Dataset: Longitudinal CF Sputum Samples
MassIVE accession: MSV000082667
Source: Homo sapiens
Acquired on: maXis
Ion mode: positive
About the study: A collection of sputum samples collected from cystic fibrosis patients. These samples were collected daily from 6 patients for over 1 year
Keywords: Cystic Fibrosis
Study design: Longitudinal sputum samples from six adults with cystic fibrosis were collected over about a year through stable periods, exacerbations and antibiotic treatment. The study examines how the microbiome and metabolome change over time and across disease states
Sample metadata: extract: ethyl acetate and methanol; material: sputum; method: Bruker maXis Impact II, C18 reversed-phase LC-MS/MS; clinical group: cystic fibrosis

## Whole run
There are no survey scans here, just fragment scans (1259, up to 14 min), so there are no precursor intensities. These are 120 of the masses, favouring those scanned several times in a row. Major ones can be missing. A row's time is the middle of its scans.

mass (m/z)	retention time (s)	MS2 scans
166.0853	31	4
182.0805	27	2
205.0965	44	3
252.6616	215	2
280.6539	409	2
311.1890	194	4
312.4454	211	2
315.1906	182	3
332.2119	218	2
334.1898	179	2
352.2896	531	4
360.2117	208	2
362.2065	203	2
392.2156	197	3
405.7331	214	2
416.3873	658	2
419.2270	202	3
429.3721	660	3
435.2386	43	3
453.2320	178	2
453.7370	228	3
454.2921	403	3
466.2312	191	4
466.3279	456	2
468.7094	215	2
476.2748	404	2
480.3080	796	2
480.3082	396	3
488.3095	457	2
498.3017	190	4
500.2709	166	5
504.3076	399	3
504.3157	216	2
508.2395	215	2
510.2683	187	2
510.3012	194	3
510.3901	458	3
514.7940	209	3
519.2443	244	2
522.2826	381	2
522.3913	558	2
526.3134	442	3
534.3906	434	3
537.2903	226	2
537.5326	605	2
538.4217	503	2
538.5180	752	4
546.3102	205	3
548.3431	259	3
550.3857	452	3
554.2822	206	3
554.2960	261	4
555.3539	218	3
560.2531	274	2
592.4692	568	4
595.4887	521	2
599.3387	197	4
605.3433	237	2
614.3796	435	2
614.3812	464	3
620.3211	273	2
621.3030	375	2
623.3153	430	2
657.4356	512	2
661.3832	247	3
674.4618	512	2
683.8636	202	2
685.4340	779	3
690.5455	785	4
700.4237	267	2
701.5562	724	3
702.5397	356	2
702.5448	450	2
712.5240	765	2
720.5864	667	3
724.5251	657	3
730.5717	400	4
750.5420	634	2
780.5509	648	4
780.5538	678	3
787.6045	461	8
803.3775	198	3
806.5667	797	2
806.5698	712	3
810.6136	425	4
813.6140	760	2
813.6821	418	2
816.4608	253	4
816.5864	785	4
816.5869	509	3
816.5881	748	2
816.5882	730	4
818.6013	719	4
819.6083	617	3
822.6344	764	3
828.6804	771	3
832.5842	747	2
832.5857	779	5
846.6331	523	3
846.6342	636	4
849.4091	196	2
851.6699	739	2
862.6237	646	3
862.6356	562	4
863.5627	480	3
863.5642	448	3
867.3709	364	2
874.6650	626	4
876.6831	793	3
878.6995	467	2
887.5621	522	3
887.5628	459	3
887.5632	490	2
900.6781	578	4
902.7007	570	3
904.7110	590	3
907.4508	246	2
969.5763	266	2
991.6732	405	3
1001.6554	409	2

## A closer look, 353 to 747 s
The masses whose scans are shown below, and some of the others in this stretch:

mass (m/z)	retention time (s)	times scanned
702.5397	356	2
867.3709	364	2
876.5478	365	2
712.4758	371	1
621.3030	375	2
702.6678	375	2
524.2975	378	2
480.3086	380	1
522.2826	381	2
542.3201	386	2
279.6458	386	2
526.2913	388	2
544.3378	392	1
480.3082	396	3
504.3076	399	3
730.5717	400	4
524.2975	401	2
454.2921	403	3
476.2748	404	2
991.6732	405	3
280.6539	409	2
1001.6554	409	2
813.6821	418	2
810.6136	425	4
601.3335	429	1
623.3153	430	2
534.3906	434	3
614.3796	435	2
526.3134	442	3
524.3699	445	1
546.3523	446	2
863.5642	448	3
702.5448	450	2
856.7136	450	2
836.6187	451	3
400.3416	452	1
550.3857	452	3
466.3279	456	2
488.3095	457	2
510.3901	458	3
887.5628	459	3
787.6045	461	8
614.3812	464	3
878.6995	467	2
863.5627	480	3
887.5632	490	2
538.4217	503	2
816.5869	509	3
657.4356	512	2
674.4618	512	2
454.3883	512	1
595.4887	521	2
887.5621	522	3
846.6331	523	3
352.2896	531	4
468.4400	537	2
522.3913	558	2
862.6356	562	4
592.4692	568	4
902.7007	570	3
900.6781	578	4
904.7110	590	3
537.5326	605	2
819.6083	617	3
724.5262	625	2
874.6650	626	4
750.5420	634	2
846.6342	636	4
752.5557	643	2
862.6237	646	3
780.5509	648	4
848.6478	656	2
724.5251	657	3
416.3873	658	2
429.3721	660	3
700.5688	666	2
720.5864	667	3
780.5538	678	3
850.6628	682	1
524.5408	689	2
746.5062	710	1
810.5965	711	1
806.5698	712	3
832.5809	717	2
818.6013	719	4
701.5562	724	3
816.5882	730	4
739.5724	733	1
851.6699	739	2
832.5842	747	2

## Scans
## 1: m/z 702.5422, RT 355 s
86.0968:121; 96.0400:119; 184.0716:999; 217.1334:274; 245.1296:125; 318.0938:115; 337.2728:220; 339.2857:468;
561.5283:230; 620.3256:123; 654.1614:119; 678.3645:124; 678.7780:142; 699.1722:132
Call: Ion formula probably C39H77NO7P+. Likely class: Glycerophospholipids.
Peak assignments:
- 86.0968: C5H12N+
- 337.2728: C21H37O3+
- 339.2857: C21H39O3+

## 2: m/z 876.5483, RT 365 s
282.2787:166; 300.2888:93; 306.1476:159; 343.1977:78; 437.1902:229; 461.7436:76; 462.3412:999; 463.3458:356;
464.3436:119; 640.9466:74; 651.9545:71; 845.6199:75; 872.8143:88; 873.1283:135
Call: No formula scored well. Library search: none.

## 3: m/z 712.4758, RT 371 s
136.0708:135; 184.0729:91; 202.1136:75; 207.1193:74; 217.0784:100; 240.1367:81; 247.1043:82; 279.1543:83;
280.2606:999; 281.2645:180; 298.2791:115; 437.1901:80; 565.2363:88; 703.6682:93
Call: No formula scored well. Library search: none.

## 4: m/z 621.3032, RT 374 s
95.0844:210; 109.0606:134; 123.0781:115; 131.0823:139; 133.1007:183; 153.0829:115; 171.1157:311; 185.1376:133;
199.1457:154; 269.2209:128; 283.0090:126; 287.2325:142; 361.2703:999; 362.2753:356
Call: Probably LPI 20:4, C29H49O12P, as [M+H]+. This scan alone may not settle the call.
Peak assignments:
- 95.0844: C7H11+
- 133.1007: C10H13+
- 171.1157: C13H15+
- 199.1457: C15H19+
- 361.2703: C23H37O3+

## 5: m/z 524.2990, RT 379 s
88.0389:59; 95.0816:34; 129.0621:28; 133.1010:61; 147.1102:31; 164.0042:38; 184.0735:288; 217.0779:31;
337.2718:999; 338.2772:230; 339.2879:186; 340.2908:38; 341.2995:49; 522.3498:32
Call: Tentatively the lipid LPS 18:1 (C24H46NO9P, [M+H]+). This scan alone may not settle the call.
Peak assignments:
- 88.0389: C3H6NO2+
- 133.1010: C10H13+
- 337.2718: C21H37O3+ (loss of C3H10NO6P)
- 339.2879: C21H39O3+ (loss of C3H8NO6P)

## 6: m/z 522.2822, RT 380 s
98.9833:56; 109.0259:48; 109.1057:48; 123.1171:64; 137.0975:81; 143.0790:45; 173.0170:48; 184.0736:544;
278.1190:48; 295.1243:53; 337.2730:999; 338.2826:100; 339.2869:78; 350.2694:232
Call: Probably LPS 18:2, C24H44NO9P, as [M+H]+.
Peak assignments:
- 98.9833: H4O4P+
- 337.2730: C21H37O3+ (loss of C3H8NO6P)
- 339.2869: C21H39O3+ (loss of C3H6NO6P)

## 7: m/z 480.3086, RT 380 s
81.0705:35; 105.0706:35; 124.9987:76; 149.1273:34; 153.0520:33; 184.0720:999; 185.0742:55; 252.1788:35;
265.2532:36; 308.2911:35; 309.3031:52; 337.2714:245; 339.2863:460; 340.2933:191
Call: Ion formula probably C23H47NO7P+. Likely class: Glycerophospholipids.
Peak assignments:
- 124.9987: C2H6O4P+
- 337.2714: C21H37O3+
- 339.2863: C21H39O3+ (loss of C2H8NO4P)

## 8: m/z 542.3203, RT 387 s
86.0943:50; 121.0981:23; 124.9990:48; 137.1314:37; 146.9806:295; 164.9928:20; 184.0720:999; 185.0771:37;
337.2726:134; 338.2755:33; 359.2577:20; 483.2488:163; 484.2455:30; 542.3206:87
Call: Ion formula probably C26H50NNaO7P+. Likely class: Glycerophospholipids.
Peak assignments:
- 146.9806: C2H5NaO4P+
- 337.2726: C21H37O3+
- 542.3206: C26H50NNaO7P+ precursor

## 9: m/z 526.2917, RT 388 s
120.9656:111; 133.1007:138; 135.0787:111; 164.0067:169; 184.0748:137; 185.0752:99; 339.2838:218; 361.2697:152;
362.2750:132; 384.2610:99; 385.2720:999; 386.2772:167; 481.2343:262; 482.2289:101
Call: Ion formula probably C27H45NO7P+. Likely class: Glycerophospholipids.
Peak assignments:
- 133.1007: C10H13+
- 135.0787: C9H11O+
- 361.2697: C23H37O3+ (loss of C4H8NO4P)
- 385.2720: C25H37O3+ (loss of C2H8NO4P)
- 482.2289: C24H37NO7P+ (loss of C3H8)

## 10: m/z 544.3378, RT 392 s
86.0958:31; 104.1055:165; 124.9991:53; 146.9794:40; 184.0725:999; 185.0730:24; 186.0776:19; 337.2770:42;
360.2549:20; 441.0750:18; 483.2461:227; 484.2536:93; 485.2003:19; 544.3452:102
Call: [M+H]+ of LPC 20:4, C28H50NO7P.
Peak assignments:
- 104.1055: C5H14NO+
- 124.9991: C2H6O4P+

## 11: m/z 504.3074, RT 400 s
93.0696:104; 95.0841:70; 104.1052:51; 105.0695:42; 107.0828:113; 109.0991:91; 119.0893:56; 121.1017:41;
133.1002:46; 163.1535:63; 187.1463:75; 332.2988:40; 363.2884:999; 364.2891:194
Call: lysophosphatidylethanolamine; LPE 20:3; C25H46NO7P; [M+H]+.
Peak assignments:
- 93.0696: C7H9+
- 95.0841: C7H11+
- 105.0695: C8H9+
- 133.1002: C10H13+
- 187.1463: C14H19+
- 363.2884: C23H39O3+ (loss of C2H8NO4P)

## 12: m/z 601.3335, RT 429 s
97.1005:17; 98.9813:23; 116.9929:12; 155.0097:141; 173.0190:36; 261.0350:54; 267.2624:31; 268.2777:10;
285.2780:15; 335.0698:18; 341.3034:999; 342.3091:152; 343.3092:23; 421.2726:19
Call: [M+H]+ of LPI 18:0, C27H53O12P.
Peak assignments:
- 155.0097: C3H8O5P+
- 261.0350: C6H14O9P+
- 341.3034: C21H41O3+

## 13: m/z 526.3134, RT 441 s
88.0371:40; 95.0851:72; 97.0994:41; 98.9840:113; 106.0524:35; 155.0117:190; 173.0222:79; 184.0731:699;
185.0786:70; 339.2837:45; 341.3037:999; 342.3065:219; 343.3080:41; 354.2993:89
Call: [M+H]+ of LPS 18:0, C24H48NO9P.
Peak assignments:
- 95.0851: C7H11+
- 98.9840: H4O4P+
- 341.3037: C21H41O3+ (loss of C3H8NO6P)
- 354.2993: C21H40NO3+ (loss of C3H9O6P)

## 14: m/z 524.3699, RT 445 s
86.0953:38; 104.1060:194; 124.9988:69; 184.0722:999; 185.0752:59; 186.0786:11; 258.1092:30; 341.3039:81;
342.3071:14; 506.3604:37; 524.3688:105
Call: Fragments are those of a lysophosphatidylcholine. Mass fits LPC 18:0, C26H54NO7P, as [M+H]+.
Peak assignments:
- 104.1060: C5H14NO+
- 124.9988: C2H6O4P+
- 341.3039: C21H41O3+ (loss of C5H14NO4P)
- 524.3688: C26H55NO7P+ precursor

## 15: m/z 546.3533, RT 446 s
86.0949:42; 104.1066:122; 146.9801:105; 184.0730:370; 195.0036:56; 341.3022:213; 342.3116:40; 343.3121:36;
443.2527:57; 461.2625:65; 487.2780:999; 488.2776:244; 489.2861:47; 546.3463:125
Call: Comes out with scan 14, and together they fit one molecule, C26H54NO7P, as [M+H]+ there and [M+Na]+ here. C26H54NO7P, [M+Na]+: LPC 18:0 or an isomer (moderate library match). The spectrum gives chain length, not branching or attachment site.
Peak assignments:
- 104.1066: C5H14NO+
- 146.9801: C2H5NaO4P+
- 341.3022: C21H41O3+
- 487.2780: C23H45NaO7P+ (loss of C3H9N)
- 546.3463: C26H54NNaO7P+ precursor

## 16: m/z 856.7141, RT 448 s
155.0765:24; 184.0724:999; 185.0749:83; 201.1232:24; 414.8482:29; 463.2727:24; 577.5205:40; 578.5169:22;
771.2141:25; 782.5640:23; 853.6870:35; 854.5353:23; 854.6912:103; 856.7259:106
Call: ether phosphatidylcholine; PC O-42:2; C50H98NO7P; [M+H]+.

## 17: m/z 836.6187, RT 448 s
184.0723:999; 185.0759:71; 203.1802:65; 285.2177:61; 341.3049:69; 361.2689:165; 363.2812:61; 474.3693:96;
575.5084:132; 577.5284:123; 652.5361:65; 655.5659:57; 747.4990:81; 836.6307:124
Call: PC 40:5, C48H86NO8P, [M+H]+; phosphatidylcholine by its class-specific fragments.
Peak assignments:
- 474.3693: C26H53NO4P+

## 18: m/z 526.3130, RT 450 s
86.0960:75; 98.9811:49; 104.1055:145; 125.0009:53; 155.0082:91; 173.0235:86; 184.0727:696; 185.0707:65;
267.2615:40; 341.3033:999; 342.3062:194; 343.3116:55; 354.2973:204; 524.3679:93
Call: [M+H]+ of LPS 18:0, C24H48NO9P.
Peak assignments:
- 86.0960: C5H12N+
- 104.1055: C5H14NO+
- 341.3033: C21H41O3+ (loss of C3H8NO6P)
- 354.2973: C21H40NO3+ (loss of C3H9O6P)

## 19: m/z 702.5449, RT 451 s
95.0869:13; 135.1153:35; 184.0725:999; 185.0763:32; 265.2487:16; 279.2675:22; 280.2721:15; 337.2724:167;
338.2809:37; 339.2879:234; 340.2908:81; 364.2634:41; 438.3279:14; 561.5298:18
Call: Composition C39H77NO7P+; not identified further. Likely class: Glycerophospholipids.
Peak assignments:
- 337.2724: C21H37O3+
- 339.2879: C21H39O3+

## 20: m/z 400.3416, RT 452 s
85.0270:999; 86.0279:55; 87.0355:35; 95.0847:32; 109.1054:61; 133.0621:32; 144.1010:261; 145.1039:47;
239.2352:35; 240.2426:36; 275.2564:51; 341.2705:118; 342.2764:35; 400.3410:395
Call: Composition C23H46NO4+; not identified further.
Peak assignments:
- 85.0270: C4H5O2+
- 144.1010: C7H14NO2+
- 275.2564: C16H35O3+ (loss of C7H11NO)
- 400.3410: C23H46NO4+ precursor

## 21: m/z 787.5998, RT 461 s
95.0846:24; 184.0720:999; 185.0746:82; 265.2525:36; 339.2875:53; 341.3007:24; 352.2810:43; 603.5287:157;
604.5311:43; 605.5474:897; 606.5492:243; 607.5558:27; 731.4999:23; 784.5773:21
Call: Ion formula probably C44H85NO8P+. What was isolated is the M+1 isotope of that ion.

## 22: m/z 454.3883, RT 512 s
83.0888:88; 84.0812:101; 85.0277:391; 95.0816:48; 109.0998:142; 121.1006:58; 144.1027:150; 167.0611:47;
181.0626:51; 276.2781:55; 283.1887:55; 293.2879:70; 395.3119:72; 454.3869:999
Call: Composition C27H52NO4+; not identified further. Likely class: Fatty Acyls.
Peak assignments:
- 84.0812: C5H10N+
- 85.0277: C4H5O2+
- 109.0998: C8H13+
- 121.1006: C9H13+
- 283.1887: C16H27O4+ (loss of C11H25N)
- 395.3119: C24H43O4+ (loss of C3H9N)
- 454.3869: C27H52NO4+ precursor

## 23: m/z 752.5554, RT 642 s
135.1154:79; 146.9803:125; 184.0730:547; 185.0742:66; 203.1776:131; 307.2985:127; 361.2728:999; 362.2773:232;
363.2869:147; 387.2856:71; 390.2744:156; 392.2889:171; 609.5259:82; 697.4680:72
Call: Composition C43H79NO7P+; not identified further. Likely class: Glycerophospholipids.
Peak assignments:
- 135.1154: C10H15+
- 203.1776: C15H23+
- 307.2985: C21H39O+
- 361.2728: C23H37O3+
- 363.2869: C23H39O3+
- 387.2856: C25H39O3+
- 390.2744: C20H41NO4P+
- 392.2889: C20H43NO4P+

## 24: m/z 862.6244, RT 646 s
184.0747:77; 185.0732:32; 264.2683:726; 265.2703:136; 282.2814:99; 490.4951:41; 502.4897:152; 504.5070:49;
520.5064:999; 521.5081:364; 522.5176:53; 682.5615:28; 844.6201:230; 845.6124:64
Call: C46H87NO13, seen as [M+H]+: Hex2Cer 18:1;O2/16:0. Double-bond positions are not determined. Class: dihexosylceramide.
Peak assignments:
- 490.4951: C33H64NO+
- 520.5064: C34H66NO2+

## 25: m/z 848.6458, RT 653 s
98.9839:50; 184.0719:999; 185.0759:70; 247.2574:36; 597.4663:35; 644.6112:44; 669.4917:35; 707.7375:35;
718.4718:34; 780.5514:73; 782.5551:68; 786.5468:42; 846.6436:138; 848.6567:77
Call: ether phosphatidylcholine; PC O-42:6; C50H90NO7P; [M+H]+. Sum composition; the individual chains are not resolved.
Peak assignments:
- 98.9839: H4O4P+
- 848.6567: C50H91NO7P+ precursor

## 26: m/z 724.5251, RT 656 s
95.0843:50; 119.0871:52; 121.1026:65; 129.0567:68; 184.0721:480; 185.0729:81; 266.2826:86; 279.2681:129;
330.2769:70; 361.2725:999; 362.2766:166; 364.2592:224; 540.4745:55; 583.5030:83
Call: Composition C41H75NO7P+; not identified further.
Peak assignments:
- 95.0843: C7H11+
- 266.2826: C18H36N+
- 330.2769: C22H36NO+
- 361.2725: C23H37O3+
- 540.4745: C36H62NO2+ (loss of C5H13O5P)
- 583.5030: C39H67O3+ (loss of C2H8NO4P)

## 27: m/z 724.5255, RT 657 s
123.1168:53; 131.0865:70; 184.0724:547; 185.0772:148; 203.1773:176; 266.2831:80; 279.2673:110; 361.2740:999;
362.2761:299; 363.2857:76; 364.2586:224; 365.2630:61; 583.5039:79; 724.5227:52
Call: Composition C41H75NO7P+; not identified further. Likely class: Glycerophospholipids.
Peak assignments:
- 123.1168: C9H15+
- 203.1773: C15H23+
- 266.2831: C18H36N+
- 279.2673: C19H35O+
- 361.2740: C26H35N+•
- 363.2857: C23H39O3+
- 364.2586: C18H39NO4P+
- 583.5039: C39H67O3+ (loss of C2H8NO4P)
- 724.5227: C41H75NO7P+ precursor

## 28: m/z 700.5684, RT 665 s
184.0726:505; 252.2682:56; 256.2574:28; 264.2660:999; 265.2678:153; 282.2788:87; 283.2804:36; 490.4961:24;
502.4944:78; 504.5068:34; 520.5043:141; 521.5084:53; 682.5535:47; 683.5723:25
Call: Fragments are those of a hexosylceramide. Mass fits HexCer 18:1;O2/16:0, C40H77NO8, as [M+H]+. Double-bond positions are not determined.
Peak assignments:
- 252.2682: C17H34N+
- 264.2660: C18H34N+
- 502.4944: C34H64NO+ (loss of C6H14O7)
- 520.5043: C34H66NO2+ (loss of C6H12O6)
- 682.5535: C40H76NO7+ (loss of H2O)

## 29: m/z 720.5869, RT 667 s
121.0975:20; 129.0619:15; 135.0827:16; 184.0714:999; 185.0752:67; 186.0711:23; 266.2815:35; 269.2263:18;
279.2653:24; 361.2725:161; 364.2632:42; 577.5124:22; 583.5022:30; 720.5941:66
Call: Level 3: PC O-32:0 | C40H82NO7P | [M+H]+. Only the total of carbons and double bonds is known.
Peak assignments:
- 361.2725: C23H37O3+

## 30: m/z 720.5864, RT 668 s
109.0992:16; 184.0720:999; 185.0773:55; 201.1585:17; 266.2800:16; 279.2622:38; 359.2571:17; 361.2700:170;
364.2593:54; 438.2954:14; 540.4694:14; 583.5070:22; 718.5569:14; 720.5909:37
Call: Level 3: PC O-32:0 | C40H82NO7P | [M+H]+.
Peak assignments:
- 361.2700: C23H37O3+
- 720.5909: C40H83NO7P+ precursor

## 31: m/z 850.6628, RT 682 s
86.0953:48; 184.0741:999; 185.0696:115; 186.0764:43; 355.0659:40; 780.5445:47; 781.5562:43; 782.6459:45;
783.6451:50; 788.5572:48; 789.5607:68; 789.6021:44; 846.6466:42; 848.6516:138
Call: [M+H]+ of PC O-42:5, C50H92NO7P.
Peak assignments:
- 86.0953: C5H12N+

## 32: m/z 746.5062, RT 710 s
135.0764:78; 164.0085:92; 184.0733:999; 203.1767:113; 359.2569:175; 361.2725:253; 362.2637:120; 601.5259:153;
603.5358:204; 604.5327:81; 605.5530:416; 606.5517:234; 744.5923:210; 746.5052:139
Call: Composition C41H74NNaO7P+; not identified further. Another ion of the same compound would help confirm this.

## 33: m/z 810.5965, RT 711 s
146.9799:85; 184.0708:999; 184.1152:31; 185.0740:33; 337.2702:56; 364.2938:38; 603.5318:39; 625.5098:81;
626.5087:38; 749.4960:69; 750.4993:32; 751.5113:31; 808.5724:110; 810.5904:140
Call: Composition C46H85NO8P+; not identified further. Likely class: Glycerophospholipids.
Peak assignments:
- 337.2702: C21H37O3+
- 625.5098: C34H74O7P+ (loss of C12H11NO)
- 810.5904: C46H85NO8P+ precursor

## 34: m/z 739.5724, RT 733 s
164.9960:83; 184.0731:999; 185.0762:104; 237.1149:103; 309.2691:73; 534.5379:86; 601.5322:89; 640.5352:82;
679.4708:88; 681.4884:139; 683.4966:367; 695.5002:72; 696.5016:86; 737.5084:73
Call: Ion formula probably C42H80N2O6P+.

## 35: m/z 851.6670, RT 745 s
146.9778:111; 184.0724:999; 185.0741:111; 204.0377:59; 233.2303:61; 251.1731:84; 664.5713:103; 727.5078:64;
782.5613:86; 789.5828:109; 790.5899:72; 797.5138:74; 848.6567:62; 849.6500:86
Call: Probably PC O-42:5, C50H92NO7P, as [M+H]+. What was isolated is the M+1 isotope of that ion.

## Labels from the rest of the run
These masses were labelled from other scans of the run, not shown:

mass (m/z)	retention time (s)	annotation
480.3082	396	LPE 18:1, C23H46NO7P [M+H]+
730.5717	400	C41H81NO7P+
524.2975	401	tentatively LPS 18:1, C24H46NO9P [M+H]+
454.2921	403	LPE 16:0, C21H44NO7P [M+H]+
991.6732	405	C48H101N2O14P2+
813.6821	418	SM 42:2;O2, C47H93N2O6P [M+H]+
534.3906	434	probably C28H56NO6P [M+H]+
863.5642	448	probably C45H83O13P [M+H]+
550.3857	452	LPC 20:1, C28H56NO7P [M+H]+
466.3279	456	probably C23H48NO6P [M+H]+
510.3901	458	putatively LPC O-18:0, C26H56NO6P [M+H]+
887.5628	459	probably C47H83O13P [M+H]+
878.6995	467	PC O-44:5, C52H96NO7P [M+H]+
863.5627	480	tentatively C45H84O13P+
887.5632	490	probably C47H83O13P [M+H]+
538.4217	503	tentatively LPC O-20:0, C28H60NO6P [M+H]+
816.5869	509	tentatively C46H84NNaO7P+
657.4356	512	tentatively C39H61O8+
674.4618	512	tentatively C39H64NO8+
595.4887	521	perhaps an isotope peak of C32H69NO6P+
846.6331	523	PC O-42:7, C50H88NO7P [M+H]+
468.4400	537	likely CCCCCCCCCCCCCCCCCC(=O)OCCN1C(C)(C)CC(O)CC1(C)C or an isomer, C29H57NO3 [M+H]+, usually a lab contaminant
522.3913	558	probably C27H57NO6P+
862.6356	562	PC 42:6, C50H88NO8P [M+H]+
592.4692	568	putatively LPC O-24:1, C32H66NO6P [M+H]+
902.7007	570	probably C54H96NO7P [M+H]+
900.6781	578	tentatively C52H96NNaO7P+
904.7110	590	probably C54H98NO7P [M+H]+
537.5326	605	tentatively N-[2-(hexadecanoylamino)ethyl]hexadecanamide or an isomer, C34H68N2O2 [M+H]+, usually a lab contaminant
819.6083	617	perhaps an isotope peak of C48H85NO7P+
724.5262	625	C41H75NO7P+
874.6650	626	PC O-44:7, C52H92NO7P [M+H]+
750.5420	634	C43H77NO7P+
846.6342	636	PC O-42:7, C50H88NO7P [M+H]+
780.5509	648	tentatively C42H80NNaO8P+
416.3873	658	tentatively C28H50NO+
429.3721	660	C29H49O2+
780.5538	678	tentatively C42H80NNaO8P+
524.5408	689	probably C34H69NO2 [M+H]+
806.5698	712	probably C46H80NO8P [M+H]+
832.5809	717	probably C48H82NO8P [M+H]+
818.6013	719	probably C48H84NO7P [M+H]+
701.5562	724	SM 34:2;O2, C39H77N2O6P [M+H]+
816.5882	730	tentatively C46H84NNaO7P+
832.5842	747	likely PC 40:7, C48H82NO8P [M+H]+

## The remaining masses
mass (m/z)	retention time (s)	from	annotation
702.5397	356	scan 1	tentatively C39H77NO7P+
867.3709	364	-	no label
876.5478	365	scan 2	no label
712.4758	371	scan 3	no label
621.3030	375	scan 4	likely LPI 20:4, C29H49O12P [M+H]+
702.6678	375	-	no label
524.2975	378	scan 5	tentatively LPS 18:1, C24H46NO9P [M+H]+
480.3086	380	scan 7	tentatively C23H47NO7P+
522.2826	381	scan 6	likely LPS 18:2, C24H44NO9P [M+H]+
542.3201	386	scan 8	tentatively C26H50NNaO7P+
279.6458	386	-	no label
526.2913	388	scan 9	tentatively C27H45NO7P+
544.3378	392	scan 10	LPC 20:4, C28H50NO7P [M+H]+
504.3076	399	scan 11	LPE 20:3, C25H46NO7P [M+H]+
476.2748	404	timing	probably [M+Na]+ of the molecule that gives 454.2921 (LPE 16:0)
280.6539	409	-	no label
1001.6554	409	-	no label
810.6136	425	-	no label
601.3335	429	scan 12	LPI 18:0, C27H53O12P [M+H]+
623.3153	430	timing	probably [M+Na]+ of the molecule that gives 601.3335 (LPI 18:0)
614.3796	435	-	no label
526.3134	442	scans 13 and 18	LPS 18:0, C24H48NO9P [M+H]+
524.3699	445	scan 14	LPC 18:0, C26H54NO7P [M+H]+
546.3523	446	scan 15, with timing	probably [M+Na]+ of the molecule that gives 524.3699 (LPC 18:0)
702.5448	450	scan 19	C39H77NO7P+
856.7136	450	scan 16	PC O-42:2, C50H98NO7P [M+H]+
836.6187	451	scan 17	PC 40:5, C48H86NO8P [M+H]+
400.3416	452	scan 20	C23H46NO4+
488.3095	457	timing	probably [M+Na]+ of the molecule that gives 466.3279 (C23H48NO6P)
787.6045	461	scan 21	perhaps an isotope peak of C44H85NO8P+
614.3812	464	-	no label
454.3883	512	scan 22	C27H52NO4+
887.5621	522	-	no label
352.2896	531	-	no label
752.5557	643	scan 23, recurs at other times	C43H79NO7P+ (perhaps background, or a peak's tail)
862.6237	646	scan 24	putatively Hex2Cer 18:1;O2/16:0, C46H87NO13 [M+H]+
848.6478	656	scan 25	PC O-42:6, C50H90NO7P [M+H]+
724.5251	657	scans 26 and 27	C41H75NO7P+
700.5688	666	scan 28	HexCer 18:1;O2/16:0, C40H77NO8 [M+H]+
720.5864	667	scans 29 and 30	PC O-32:0, C40H82NO7P [M+H]+
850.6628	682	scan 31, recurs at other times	PC O-42:5, C50H92NO7P [M+H]+ (perhaps background, or a peak's tail)
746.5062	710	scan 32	probably C41H74NNaO7P+
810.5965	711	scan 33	C46H85NO8P+
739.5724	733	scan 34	tentatively C42H80N2O6P+
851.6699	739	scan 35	perhaps an isotope peak of C50H93NO7P+

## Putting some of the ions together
- At 403 s, 2 masses probably come from one molecule, LPE 16:0 (C21H44NO7P): 454.2921 [M+H]+ and 476.2748 [M+Na]+.
- At 429 s, 2 masses probably come from one molecule, LPI 18:0 (C27H53O12P): 601.3335 [M+H]+ and 623.3153 [M+Na]+.
- At 445 s, 2 masses probably come from one molecule, LPC 18:0 (C26H54NO7P): 524.3699 [M+H]+ and 546.3523 [M+Na]+.
- At 456 s, 2 masses probably come from one molecule, C23H48NO6P: 466.3279 [M+H]+ and 488.3095 [M+Na]+.